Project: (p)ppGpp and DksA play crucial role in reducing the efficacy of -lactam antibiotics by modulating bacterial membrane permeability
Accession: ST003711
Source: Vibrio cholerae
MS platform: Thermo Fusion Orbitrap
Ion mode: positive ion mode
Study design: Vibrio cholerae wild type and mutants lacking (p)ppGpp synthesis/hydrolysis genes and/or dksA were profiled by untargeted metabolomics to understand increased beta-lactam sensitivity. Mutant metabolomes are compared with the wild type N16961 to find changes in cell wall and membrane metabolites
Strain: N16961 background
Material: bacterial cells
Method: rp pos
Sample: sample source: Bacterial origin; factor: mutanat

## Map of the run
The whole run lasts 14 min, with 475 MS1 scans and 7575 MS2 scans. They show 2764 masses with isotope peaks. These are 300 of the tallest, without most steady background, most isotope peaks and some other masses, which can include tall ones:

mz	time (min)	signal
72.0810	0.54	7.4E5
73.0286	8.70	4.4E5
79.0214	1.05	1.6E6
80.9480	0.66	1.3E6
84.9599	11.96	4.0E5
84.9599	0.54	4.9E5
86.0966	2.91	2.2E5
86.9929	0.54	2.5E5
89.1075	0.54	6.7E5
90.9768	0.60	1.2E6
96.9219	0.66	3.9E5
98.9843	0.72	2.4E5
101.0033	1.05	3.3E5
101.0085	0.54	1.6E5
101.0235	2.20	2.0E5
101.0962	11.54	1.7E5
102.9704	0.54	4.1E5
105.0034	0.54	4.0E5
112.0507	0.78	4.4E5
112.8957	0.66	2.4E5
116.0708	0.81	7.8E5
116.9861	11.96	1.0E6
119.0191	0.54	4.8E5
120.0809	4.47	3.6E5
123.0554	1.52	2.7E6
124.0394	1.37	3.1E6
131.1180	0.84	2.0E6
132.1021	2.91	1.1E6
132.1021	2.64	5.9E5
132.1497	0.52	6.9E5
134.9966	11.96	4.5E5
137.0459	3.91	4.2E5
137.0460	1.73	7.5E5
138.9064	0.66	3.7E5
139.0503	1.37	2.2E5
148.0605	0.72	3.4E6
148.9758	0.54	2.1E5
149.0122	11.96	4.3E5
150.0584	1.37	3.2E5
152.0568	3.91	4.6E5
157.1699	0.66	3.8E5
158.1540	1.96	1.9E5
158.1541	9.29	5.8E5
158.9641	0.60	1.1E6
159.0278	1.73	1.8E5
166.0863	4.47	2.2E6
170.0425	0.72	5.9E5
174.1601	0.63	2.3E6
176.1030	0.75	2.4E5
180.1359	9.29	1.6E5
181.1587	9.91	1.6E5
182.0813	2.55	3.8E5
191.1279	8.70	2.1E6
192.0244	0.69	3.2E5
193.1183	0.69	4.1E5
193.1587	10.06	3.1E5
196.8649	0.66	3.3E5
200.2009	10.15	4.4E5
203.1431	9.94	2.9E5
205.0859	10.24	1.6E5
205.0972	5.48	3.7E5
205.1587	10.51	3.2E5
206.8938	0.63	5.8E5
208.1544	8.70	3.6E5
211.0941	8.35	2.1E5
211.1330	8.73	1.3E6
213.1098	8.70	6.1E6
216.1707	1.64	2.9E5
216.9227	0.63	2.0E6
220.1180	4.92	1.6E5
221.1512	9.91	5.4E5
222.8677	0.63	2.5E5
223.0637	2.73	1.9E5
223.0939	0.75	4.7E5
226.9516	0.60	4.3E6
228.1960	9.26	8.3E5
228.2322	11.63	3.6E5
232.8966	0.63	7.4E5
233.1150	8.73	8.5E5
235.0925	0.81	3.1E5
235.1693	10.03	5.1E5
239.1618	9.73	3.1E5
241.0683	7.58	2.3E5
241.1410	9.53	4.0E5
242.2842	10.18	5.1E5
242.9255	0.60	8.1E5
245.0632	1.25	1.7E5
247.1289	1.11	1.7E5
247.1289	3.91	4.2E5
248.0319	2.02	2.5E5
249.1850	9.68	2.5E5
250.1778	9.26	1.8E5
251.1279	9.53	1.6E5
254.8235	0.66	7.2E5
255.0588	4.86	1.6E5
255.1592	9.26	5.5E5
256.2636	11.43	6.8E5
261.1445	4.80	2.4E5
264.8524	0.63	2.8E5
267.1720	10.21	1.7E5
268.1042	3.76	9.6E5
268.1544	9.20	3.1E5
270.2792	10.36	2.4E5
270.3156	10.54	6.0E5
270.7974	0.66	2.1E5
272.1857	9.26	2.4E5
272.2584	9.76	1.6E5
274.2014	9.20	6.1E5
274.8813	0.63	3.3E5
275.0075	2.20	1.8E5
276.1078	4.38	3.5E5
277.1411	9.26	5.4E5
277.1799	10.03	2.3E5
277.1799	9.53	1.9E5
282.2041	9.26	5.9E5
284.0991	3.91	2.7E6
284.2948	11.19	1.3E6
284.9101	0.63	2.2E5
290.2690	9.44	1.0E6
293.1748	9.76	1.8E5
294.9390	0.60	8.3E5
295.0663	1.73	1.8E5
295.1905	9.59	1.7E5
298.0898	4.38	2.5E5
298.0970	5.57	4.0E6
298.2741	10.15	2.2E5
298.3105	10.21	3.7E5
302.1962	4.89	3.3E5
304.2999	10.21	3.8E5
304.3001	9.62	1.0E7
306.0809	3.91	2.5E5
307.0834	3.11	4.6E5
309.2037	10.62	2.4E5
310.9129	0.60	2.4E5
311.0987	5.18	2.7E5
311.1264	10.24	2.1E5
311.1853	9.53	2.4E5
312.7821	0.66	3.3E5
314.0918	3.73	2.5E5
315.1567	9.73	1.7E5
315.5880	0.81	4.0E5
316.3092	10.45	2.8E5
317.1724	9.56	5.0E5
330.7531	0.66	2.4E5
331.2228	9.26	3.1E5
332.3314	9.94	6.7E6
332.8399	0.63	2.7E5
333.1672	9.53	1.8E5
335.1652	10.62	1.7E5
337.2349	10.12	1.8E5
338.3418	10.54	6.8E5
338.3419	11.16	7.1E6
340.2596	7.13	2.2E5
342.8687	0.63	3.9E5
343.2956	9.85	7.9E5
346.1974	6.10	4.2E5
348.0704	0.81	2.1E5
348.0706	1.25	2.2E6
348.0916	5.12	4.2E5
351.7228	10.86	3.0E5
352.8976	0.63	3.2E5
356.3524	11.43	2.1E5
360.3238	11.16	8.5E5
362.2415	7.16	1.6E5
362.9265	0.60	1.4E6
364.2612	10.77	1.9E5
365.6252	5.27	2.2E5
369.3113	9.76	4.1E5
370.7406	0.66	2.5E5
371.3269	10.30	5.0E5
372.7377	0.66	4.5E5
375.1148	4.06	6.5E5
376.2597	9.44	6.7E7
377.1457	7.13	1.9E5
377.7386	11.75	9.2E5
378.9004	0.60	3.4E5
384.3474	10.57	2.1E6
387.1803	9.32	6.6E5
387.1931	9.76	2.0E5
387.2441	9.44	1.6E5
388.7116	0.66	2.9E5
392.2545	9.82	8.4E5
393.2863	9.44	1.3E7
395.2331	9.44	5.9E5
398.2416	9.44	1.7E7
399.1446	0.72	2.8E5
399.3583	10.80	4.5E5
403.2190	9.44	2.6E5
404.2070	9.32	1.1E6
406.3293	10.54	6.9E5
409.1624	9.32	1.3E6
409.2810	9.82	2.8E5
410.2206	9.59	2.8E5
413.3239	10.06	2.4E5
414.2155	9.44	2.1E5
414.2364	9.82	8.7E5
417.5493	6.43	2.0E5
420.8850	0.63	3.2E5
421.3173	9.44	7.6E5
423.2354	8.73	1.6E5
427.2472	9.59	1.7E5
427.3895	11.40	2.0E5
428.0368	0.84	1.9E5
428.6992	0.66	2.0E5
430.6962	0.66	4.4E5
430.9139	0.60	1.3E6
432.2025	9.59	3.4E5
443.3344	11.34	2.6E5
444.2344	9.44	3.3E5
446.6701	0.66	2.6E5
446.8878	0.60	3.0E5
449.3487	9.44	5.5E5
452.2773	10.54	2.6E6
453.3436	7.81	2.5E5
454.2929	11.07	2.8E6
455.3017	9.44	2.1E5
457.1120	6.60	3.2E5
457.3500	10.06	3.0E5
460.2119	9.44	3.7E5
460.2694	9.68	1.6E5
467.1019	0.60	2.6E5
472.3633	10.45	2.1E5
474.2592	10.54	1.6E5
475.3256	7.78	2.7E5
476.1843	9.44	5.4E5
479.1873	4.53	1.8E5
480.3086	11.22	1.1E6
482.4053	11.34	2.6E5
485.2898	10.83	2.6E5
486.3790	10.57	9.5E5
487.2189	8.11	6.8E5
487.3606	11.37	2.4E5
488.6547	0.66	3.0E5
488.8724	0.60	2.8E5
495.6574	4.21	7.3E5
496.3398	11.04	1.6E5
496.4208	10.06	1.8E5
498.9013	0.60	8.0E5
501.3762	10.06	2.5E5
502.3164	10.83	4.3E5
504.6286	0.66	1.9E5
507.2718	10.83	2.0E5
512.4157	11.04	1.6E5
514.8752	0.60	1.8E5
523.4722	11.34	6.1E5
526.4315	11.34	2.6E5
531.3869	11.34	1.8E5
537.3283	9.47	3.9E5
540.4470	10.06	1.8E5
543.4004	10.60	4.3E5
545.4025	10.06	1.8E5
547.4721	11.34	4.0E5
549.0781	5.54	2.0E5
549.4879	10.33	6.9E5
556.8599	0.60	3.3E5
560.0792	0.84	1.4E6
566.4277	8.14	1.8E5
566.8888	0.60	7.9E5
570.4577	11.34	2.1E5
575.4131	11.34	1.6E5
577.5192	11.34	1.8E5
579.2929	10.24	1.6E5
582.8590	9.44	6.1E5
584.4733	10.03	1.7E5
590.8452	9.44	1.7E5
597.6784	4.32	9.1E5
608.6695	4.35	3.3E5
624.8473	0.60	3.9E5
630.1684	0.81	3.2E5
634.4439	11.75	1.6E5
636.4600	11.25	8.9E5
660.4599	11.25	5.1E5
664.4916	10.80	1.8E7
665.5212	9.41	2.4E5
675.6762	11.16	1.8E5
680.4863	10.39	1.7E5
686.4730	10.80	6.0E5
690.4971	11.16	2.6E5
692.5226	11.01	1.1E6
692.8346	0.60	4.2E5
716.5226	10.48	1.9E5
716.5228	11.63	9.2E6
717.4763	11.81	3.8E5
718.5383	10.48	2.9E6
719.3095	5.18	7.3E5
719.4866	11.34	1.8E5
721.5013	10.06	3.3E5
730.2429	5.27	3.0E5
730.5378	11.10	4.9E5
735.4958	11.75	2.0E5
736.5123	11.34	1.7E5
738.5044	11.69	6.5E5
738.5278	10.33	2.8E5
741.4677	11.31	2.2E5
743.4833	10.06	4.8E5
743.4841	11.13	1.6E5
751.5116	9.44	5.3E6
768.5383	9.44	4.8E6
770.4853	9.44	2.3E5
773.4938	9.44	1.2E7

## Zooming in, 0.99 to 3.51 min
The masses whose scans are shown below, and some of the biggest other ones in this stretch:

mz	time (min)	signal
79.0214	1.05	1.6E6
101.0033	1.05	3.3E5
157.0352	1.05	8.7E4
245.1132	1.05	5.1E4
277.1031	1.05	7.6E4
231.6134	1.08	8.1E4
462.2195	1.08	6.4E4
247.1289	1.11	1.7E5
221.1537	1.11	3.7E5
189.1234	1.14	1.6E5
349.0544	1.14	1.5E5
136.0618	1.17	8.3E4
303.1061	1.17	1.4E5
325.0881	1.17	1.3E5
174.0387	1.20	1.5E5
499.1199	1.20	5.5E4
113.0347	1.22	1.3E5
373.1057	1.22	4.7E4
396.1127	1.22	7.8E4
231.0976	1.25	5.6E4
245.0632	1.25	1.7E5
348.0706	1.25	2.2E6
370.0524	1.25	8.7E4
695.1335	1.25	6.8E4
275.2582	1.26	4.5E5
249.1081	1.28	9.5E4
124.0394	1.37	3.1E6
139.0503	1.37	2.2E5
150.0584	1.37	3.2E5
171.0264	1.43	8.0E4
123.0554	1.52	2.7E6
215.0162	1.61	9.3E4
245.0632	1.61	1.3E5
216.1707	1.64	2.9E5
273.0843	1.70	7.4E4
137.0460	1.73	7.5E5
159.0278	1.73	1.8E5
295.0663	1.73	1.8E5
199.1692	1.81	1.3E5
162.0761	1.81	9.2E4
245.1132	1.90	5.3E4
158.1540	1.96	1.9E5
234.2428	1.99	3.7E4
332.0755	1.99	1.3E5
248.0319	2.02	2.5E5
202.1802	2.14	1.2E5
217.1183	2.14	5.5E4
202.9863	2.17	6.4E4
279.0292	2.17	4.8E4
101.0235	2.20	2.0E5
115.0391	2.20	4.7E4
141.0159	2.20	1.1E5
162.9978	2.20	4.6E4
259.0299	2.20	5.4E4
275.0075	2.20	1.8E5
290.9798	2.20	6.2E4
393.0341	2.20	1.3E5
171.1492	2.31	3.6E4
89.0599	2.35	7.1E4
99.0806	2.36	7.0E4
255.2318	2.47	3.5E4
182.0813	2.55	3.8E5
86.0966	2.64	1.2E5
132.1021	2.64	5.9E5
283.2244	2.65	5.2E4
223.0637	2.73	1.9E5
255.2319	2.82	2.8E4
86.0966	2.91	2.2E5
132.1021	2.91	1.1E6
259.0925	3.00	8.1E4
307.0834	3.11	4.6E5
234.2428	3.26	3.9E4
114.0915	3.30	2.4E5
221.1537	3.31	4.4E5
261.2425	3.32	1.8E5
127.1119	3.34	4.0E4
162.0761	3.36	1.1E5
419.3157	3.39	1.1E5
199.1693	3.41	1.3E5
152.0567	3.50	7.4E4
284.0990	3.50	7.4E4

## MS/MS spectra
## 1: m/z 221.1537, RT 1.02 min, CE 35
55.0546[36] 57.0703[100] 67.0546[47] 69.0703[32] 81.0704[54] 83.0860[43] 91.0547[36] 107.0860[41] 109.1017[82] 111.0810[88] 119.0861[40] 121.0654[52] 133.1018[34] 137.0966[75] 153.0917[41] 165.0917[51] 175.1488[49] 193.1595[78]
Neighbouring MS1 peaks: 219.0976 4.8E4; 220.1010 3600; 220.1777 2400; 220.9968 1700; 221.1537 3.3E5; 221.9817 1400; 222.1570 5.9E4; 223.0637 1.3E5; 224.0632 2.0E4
Composition C14H21O2+; not identified further.

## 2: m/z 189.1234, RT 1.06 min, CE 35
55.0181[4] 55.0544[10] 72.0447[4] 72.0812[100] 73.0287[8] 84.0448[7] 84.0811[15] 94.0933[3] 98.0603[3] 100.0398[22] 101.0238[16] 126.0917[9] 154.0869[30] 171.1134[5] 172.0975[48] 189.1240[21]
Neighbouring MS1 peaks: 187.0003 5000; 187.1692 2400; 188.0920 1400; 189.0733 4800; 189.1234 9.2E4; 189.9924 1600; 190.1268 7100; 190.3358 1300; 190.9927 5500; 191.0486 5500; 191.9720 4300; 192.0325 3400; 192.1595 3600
Level 2: C8H16N2O3 | [M+H]+ | NCCCCNC(=O)CCC(=O)O

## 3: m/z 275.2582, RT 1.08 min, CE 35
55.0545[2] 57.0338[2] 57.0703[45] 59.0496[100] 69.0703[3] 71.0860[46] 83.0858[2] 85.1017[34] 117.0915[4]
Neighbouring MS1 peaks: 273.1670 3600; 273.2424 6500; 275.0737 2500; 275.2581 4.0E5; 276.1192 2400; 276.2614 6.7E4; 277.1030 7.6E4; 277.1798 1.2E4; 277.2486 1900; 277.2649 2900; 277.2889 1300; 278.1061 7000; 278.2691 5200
Likely formula C16H34O3 ([M+H]+, ion C16H35O3+).
Ranked candidates for C16H34O3 [M+H]+: 1-(1-decoxypropan-2-yloxy)propan-2-ol, CCCCCCCCCCOCC(C)OCC(C)O: 11% | CC(C)CCCC(C)CCOCC(C)OCC(C)O (in silico): 8% | something else: 81%

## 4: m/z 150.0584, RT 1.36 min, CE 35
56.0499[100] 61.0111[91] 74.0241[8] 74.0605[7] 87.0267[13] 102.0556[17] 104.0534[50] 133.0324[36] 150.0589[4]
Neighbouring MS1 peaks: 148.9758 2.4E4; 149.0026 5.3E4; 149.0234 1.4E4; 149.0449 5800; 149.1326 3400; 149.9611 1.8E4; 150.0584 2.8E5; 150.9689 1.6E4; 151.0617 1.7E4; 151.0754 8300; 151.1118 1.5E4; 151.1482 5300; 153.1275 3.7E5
[M+H]+, C5H11NO2S, CSCCC(N)C(=O)O, Methionine [level 2]. Belongs to Carboxylic acids and derivatives.

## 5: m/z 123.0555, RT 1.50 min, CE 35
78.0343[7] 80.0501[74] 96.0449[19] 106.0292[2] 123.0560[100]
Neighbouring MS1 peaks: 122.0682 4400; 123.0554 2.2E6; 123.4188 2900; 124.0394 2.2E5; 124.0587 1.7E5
C6H6N2O, seen as [M+H]+. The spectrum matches Nicotinamide, NC(=O)c1cccnc1 (MSI level 2). The spectrum does not separate it from Isonicotinamide (NC(=O)c1ccncc1). Class: Organoheterocyclic compounds > Pyridines and derivatives.

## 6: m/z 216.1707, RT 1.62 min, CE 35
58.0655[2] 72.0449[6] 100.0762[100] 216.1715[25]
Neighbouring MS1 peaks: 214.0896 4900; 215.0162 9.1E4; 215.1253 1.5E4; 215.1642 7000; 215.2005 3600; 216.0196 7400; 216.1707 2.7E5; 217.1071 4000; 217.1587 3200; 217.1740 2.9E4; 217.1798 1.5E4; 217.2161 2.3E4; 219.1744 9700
Composition C10H22N3O2+; not identified further.

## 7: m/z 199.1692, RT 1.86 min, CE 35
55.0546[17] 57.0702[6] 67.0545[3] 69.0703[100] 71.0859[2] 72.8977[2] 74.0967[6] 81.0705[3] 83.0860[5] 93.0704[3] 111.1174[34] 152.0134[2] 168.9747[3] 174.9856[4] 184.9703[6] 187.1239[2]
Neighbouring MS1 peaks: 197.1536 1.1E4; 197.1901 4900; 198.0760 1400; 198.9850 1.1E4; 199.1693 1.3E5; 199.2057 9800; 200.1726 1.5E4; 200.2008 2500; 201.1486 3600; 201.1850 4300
Composition C12H23O2+; not identified further.

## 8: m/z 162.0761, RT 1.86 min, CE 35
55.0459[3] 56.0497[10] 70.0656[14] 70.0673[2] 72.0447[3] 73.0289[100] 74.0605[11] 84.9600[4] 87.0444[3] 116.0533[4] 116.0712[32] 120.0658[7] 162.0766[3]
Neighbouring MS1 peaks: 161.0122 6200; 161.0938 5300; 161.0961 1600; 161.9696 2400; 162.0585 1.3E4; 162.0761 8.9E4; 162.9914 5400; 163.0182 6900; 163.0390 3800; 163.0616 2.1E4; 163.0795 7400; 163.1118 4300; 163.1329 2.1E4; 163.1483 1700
Composition C6H12NO4+; not identified further.

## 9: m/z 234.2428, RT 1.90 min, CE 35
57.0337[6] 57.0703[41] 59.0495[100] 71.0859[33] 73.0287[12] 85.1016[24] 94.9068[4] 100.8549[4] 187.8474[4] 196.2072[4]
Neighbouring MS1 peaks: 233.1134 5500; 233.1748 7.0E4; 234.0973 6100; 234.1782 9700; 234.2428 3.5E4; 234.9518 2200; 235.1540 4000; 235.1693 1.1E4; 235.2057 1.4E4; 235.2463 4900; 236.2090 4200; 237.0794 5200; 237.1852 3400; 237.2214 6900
Likely formula C13H28O2 ([M+NH4]+, ion C13H32NO2+). Likely class: Organooxygen compounds.

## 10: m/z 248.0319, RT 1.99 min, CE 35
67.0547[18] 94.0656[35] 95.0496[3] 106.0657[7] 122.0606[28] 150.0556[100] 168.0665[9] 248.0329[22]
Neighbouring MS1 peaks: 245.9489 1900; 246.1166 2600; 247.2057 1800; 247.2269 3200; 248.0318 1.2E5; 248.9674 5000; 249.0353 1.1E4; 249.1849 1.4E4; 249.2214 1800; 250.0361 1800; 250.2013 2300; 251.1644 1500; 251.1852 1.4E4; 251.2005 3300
[M+H]+ of Pyridoxal 5'-phosphate (C8H10NO6P); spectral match. Cc1ncc(COP(=O)(O)O)c(C=O)c1O. Compound class: Organoheterocyclic compounds > Pyridines and derivatives.

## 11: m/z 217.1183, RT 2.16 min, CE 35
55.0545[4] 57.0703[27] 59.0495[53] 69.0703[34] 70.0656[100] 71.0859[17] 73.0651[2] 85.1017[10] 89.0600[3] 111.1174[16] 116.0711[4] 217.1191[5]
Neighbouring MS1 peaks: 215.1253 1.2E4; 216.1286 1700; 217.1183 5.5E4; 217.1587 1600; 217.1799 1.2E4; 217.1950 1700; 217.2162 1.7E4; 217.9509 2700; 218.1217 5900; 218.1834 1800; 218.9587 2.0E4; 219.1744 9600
Likely formula C9H16N2O4 ([M+H]+, ion C9H17N2O4+).

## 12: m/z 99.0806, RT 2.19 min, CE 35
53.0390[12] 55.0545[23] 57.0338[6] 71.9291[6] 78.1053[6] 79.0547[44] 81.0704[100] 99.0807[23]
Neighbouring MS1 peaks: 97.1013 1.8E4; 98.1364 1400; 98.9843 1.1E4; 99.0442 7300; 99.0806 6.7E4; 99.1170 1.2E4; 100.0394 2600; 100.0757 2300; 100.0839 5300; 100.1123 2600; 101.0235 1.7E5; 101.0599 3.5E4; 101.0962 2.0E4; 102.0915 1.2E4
Likely formula C6H10O ([M+H]+, ion C6H11O+).
Ranked candidates for C6H10O [M+H]+: Cyclohexanone, O=C1CCCCC1: 21% | 3-methylcyclopentanone, CC1CCC(=O)C1: 8% | 4-hexen-3-one, CC=CC(=O)CC: 7% | something else: 64%

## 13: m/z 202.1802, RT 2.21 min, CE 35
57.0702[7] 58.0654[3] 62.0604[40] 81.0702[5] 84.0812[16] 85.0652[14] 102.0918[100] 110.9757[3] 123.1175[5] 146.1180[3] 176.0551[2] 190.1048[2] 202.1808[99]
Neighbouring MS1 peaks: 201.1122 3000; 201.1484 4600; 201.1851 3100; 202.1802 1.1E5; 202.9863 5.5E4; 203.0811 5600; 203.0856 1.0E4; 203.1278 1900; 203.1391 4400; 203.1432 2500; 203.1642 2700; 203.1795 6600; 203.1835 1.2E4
[M+H]+ of 4-Hydroxy-1-(2-hydroxyethyl)-2,2,6,6-tetramethylpiperidine (C11H23NO2); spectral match. CC1(C)CC(O)CC(C)(C)N1CCO

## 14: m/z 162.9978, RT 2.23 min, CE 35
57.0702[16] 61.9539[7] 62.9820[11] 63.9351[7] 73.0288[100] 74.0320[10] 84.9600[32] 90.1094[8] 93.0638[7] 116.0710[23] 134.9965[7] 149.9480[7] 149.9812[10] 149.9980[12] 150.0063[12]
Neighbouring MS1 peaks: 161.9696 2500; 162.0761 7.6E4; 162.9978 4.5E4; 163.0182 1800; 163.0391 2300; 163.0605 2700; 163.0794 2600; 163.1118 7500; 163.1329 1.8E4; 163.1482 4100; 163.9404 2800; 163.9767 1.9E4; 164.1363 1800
Formula: undetermined. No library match.

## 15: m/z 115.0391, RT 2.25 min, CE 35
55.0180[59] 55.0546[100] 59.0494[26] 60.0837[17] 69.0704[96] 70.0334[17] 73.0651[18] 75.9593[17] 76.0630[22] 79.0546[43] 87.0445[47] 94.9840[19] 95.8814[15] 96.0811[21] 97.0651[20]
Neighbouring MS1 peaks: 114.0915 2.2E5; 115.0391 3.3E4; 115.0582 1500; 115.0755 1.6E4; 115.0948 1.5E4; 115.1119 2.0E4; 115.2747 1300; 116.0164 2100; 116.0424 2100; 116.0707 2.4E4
Precursor loses CO to 87.0445, C2H4O2 to 55.0180. Tentative composition C5H7O3+. May be an in-source fragment. The spectrum may be mixed.

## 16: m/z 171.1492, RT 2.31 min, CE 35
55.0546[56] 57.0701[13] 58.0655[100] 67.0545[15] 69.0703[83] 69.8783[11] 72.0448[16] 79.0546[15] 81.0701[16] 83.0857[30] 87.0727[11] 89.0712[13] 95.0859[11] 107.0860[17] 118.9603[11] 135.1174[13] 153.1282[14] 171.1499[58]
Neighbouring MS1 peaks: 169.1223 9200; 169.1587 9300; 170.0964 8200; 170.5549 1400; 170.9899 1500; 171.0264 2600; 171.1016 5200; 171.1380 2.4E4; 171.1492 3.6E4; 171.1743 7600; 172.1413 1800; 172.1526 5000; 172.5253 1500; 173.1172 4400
Composition C9H19N2O+; not identified further.

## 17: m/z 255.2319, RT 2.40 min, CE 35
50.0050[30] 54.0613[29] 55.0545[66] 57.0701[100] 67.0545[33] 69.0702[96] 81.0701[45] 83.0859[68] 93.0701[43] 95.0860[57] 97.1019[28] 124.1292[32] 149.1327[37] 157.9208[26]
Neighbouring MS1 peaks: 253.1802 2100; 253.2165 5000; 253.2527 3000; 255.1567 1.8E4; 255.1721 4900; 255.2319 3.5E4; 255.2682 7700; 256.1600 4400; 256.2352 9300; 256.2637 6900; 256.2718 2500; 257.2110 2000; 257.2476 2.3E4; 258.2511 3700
Composition C16H31O2+; not identified further.

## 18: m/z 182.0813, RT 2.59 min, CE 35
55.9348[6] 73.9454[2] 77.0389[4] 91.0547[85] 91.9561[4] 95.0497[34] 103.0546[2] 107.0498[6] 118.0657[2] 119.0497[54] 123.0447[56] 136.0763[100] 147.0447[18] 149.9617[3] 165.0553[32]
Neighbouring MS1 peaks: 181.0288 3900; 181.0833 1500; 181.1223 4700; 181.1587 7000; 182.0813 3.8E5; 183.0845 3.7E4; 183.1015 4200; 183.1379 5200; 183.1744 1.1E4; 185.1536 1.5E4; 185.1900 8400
Tyrosine, C9H11NO3, [M+H]+, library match (level 2). SMILES C(=O)(O)C(N)Cc1ccc(O)cc1. Class: Organic acids and derivatives > Carboxylic acids and derivatives.

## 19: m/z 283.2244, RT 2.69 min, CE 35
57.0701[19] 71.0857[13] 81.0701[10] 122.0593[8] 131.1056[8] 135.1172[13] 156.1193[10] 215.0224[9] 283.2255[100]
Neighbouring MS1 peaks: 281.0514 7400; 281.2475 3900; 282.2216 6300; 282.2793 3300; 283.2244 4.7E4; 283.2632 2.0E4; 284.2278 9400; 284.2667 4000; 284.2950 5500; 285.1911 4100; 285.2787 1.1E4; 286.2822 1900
Likely formula C15H32O3 ([M+Na]+, ion C15H32NaO3+). Likely class: Organooxygen compounds. Another ion of the same compound would help confirm this.

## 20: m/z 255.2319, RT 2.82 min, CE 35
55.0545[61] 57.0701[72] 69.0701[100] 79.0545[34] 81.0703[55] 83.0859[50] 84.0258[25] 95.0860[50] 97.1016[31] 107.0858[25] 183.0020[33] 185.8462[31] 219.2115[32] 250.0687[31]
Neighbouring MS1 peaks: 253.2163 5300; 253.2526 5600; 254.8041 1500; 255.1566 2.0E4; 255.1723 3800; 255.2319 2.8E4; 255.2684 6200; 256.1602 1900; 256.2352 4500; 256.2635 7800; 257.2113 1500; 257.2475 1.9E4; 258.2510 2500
Composition C16H31O2+; not identified further.

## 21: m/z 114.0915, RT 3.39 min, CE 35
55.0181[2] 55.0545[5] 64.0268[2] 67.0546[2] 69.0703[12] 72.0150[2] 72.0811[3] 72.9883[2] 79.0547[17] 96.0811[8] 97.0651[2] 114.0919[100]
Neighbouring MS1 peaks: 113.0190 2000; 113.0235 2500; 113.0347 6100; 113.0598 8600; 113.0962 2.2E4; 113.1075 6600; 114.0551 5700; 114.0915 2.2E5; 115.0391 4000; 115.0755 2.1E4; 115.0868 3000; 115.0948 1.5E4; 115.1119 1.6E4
Composition C6H12NO+; not identified further.

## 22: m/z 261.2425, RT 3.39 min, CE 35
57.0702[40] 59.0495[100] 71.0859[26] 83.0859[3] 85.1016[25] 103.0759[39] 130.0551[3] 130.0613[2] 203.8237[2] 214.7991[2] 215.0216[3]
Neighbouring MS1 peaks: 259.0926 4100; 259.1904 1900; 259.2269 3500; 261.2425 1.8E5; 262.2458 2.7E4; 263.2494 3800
Likely formula C15H32O3 ([M+H]+, ion C15H33O3+). Likely class: Organooxygen compounds.
Ranked candidates for C15H32O3 [M+H]+: 1-[2-(2-methoxyethoxy)ethoxy]decane, CCCCCCCCCCOCCOCCOC: 45% | something else: 55%

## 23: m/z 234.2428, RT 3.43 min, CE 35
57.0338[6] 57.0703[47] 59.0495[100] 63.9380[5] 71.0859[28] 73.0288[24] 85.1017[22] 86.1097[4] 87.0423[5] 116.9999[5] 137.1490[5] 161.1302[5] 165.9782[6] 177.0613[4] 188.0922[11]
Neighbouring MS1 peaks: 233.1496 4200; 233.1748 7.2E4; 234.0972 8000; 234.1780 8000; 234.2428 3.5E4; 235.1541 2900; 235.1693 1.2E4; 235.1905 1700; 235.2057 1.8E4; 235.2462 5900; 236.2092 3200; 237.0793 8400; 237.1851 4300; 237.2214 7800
Likely formula C13H28O2 ([M+NH4]+, ion C13H32NO2+). Likely class: Organooxygen compounds.

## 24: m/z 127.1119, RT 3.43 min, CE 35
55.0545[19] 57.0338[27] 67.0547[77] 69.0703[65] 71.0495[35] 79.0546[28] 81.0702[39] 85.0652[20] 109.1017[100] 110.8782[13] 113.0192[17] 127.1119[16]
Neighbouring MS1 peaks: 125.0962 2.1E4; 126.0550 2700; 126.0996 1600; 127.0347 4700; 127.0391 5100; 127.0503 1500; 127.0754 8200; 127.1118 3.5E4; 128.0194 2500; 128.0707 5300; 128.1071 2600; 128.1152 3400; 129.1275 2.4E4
Likely formula C8H14O ([M+H]+, ion C8H15O+).

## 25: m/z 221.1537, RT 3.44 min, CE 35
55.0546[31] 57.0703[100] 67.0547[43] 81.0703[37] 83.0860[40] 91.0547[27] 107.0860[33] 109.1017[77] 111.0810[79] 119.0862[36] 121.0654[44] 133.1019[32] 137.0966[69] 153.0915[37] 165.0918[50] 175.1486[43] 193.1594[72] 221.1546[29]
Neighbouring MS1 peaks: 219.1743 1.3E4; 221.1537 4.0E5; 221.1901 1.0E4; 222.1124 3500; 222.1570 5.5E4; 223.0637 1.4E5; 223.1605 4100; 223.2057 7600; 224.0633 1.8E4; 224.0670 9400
Composition C14H21O2+; not identified further.

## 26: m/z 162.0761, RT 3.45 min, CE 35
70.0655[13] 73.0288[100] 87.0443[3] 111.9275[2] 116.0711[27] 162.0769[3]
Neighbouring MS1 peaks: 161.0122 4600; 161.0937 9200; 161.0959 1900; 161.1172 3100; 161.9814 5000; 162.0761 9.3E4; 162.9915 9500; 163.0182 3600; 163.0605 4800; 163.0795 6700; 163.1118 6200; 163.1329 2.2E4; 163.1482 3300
Composition C6H12NO4+; not identified further.

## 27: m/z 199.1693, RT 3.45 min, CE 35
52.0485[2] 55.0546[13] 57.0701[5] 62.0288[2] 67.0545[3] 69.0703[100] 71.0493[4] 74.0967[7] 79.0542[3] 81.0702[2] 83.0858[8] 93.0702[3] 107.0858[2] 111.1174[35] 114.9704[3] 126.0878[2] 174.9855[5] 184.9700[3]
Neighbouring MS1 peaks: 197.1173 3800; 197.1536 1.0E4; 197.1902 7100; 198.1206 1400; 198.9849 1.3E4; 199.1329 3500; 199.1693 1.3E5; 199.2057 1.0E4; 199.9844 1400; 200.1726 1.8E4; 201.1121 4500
Composition C12H23O2+; not identified further.

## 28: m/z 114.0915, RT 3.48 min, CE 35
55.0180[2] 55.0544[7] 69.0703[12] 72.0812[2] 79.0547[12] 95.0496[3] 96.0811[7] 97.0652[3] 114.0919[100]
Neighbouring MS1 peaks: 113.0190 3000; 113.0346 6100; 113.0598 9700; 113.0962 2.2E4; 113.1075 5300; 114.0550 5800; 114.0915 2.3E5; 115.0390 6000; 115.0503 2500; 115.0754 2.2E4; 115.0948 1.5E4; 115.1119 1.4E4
Composition C6H12NO+; not identified further.

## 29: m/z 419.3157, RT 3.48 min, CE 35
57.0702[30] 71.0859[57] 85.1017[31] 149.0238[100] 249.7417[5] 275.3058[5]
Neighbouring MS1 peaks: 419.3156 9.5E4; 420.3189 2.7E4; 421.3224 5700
Best formula C26H42O4 as [M+H]+; not identified further.

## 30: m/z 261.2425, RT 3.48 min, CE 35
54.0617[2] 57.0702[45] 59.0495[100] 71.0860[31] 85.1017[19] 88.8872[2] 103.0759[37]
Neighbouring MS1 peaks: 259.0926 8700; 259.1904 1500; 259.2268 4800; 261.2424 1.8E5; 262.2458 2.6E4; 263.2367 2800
Likely formula C15H32O3 ([M+H]+, ion C15H33O3+). Likely class: Organooxygen compounds.
Ranked candidates for C15H32O3 [M+H]+: 1-[2-(2-methoxyethoxy)ethoxy]decane, CCCCCCCCCCOCCOCCOC: 45% | something else: 55%

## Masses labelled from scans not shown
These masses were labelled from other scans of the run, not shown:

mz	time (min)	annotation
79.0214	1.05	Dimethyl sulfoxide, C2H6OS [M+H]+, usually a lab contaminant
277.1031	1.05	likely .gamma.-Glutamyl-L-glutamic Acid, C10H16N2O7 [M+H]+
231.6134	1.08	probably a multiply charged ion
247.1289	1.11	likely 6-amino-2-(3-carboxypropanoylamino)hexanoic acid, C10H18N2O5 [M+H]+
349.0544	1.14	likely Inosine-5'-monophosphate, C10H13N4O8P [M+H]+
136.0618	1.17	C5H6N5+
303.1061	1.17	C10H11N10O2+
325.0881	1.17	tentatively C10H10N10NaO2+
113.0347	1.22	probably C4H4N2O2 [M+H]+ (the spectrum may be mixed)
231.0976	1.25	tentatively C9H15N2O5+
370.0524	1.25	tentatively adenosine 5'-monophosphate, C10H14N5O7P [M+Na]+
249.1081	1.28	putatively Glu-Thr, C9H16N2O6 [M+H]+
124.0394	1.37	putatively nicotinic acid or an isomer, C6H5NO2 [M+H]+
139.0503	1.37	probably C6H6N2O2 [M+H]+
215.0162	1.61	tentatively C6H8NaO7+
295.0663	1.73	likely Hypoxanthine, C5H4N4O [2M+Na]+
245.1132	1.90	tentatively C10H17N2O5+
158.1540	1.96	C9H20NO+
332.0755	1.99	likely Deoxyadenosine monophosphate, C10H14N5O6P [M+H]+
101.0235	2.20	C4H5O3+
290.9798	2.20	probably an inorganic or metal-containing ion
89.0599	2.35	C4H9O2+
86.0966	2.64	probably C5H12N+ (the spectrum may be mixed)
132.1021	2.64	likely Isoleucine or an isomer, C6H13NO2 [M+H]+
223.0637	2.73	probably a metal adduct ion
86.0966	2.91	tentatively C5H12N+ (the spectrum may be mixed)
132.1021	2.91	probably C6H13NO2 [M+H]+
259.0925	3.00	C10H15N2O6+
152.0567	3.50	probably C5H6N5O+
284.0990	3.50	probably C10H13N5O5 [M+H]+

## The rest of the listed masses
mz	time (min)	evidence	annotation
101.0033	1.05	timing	probably [M+Na]+ of the molecule that gives 79.0214 (Dimethyl sulfoxide), usually a lab contaminant
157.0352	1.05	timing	probably [2M+H]+ of the molecule that gives 79.0214 (Dimethyl sulfoxide), usually a lab contaminant
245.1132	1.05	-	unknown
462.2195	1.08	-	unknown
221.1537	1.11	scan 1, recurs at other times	C14H21O2+ (perhaps background, or a peak's tail)
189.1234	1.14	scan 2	putatively NCCCCNC(=O)CCC(=O)O, C8H16N2O3 [M+H]+
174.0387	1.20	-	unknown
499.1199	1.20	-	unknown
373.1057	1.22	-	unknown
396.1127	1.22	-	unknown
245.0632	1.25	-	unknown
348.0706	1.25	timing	probably [M+H]+ of the molecule that gives 370.0524 (tentatively adenosine 5'-monophosphate)
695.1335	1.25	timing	probably [2M+H]+ of the molecule that gives 370.0524 (tentatively adenosine 5'-monophosphate)
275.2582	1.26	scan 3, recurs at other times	probably C16H34O3 [M+H]+ (perhaps background, or a peak's tail)
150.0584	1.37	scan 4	putatively Methionine, C5H11NO2S [M+H]+
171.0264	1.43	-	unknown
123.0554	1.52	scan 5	putatively Nicotinamide or an isomer, C6H6N2O [M+H]+
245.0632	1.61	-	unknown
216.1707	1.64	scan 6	C10H22N3O2+
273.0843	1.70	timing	probably [2M+H]+ of the molecule that gives 295.0663 (likely Hypoxanthine)
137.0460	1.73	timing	probably [M+H]+ of the molecule that gives 295.0663 (likely Hypoxanthine)
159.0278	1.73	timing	probably [M+Na]+ of the molecule that gives 295.0663 (likely Hypoxanthine)
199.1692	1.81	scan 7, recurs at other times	C12H23O2+ (perhaps background, or a peak's tail)
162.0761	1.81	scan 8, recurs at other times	C6H12NO4+ (perhaps background, or a peak's tail)
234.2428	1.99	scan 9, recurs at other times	probably C13H28O2 [M+NH4]+ (perhaps background, or a peak's tail)
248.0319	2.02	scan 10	putatively Pyridoxal 5'-phosphate, C8H10NO6P [M+H]+
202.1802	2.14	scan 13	putatively 4-Hydroxy-1-(2-hydroxyethyl)-2,2,6,6-tetramethylpiperidine, C11H23NO2 [M+H]+, usually a lab contaminant
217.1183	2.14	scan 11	probably C9H16N2O4 [M+H]+
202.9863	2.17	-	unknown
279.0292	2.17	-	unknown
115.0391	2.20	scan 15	tentatively C5H7O3+ (the spectrum may be mixed)
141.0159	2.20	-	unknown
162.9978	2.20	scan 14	unknown
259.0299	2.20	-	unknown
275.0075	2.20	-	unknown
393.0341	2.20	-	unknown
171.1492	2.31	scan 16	C9H19N2O+
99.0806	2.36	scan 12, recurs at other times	probably C6H10O [M+H]+ (perhaps background, or a peak's tail)
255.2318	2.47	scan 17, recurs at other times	C16H31O2+ (perhaps background, or a peak's tail)
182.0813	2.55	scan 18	putatively Tyrosine, C9H11NO3 [M+H]+
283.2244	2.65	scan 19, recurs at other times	probably C15H32O3 [M+Na]+ (perhaps background, or a peak's tail)
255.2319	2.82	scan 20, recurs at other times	C16H31O2+ (perhaps background, or a peak's tail)
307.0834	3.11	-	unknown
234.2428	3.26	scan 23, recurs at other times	probably C13H28O2 [M+NH4]+ (perhaps background, or a peak's tail)
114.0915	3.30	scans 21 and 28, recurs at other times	C6H12NO+ (perhaps background, or a peak's tail)
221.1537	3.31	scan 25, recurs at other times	C14H21O2+ (perhaps background, or a peak's tail)
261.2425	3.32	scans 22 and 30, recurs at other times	probably C15H32O3 [M+H]+ (perhaps background, or a peak's tail)
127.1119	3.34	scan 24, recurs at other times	probably C8H14O [M+H]+ (perhaps background, or a peak's tail)
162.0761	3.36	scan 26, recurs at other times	C6H12NO4+ (perhaps background, or a peak's tail)
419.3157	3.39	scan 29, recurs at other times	probably C26H42O4 [M+H]+ (perhaps background, or a peak's tail)
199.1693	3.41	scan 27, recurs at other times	C12H23O2+ (perhaps background, or a peak's tail)

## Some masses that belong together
- At 1.05 min, 3 masses probably come from one molecule, Dimethyl sulfoxide (C2H6OS), usually a lab contaminant: 79.0214 [M+H]+, 101.0033 [M+Na]+ and 157.0352 [2M+H]+.
- At 1.25 min, 3 masses probably come from one molecule, tentatively adenosine 5'-monophosphate (C10H14N5O7P): 370.0524 [M+Na]+, 348.0706 [M+H]+ and 695.1335 [2M+H]+.
- At 1.73 min, 4 masses probably come from one molecule, likely Hypoxanthine (C5H4N4O): 295.0663 [2M+Na]+, 137.0460 [M+H]+, 159.0278 [M+Na]+ and 273.0843 [2M+H]+.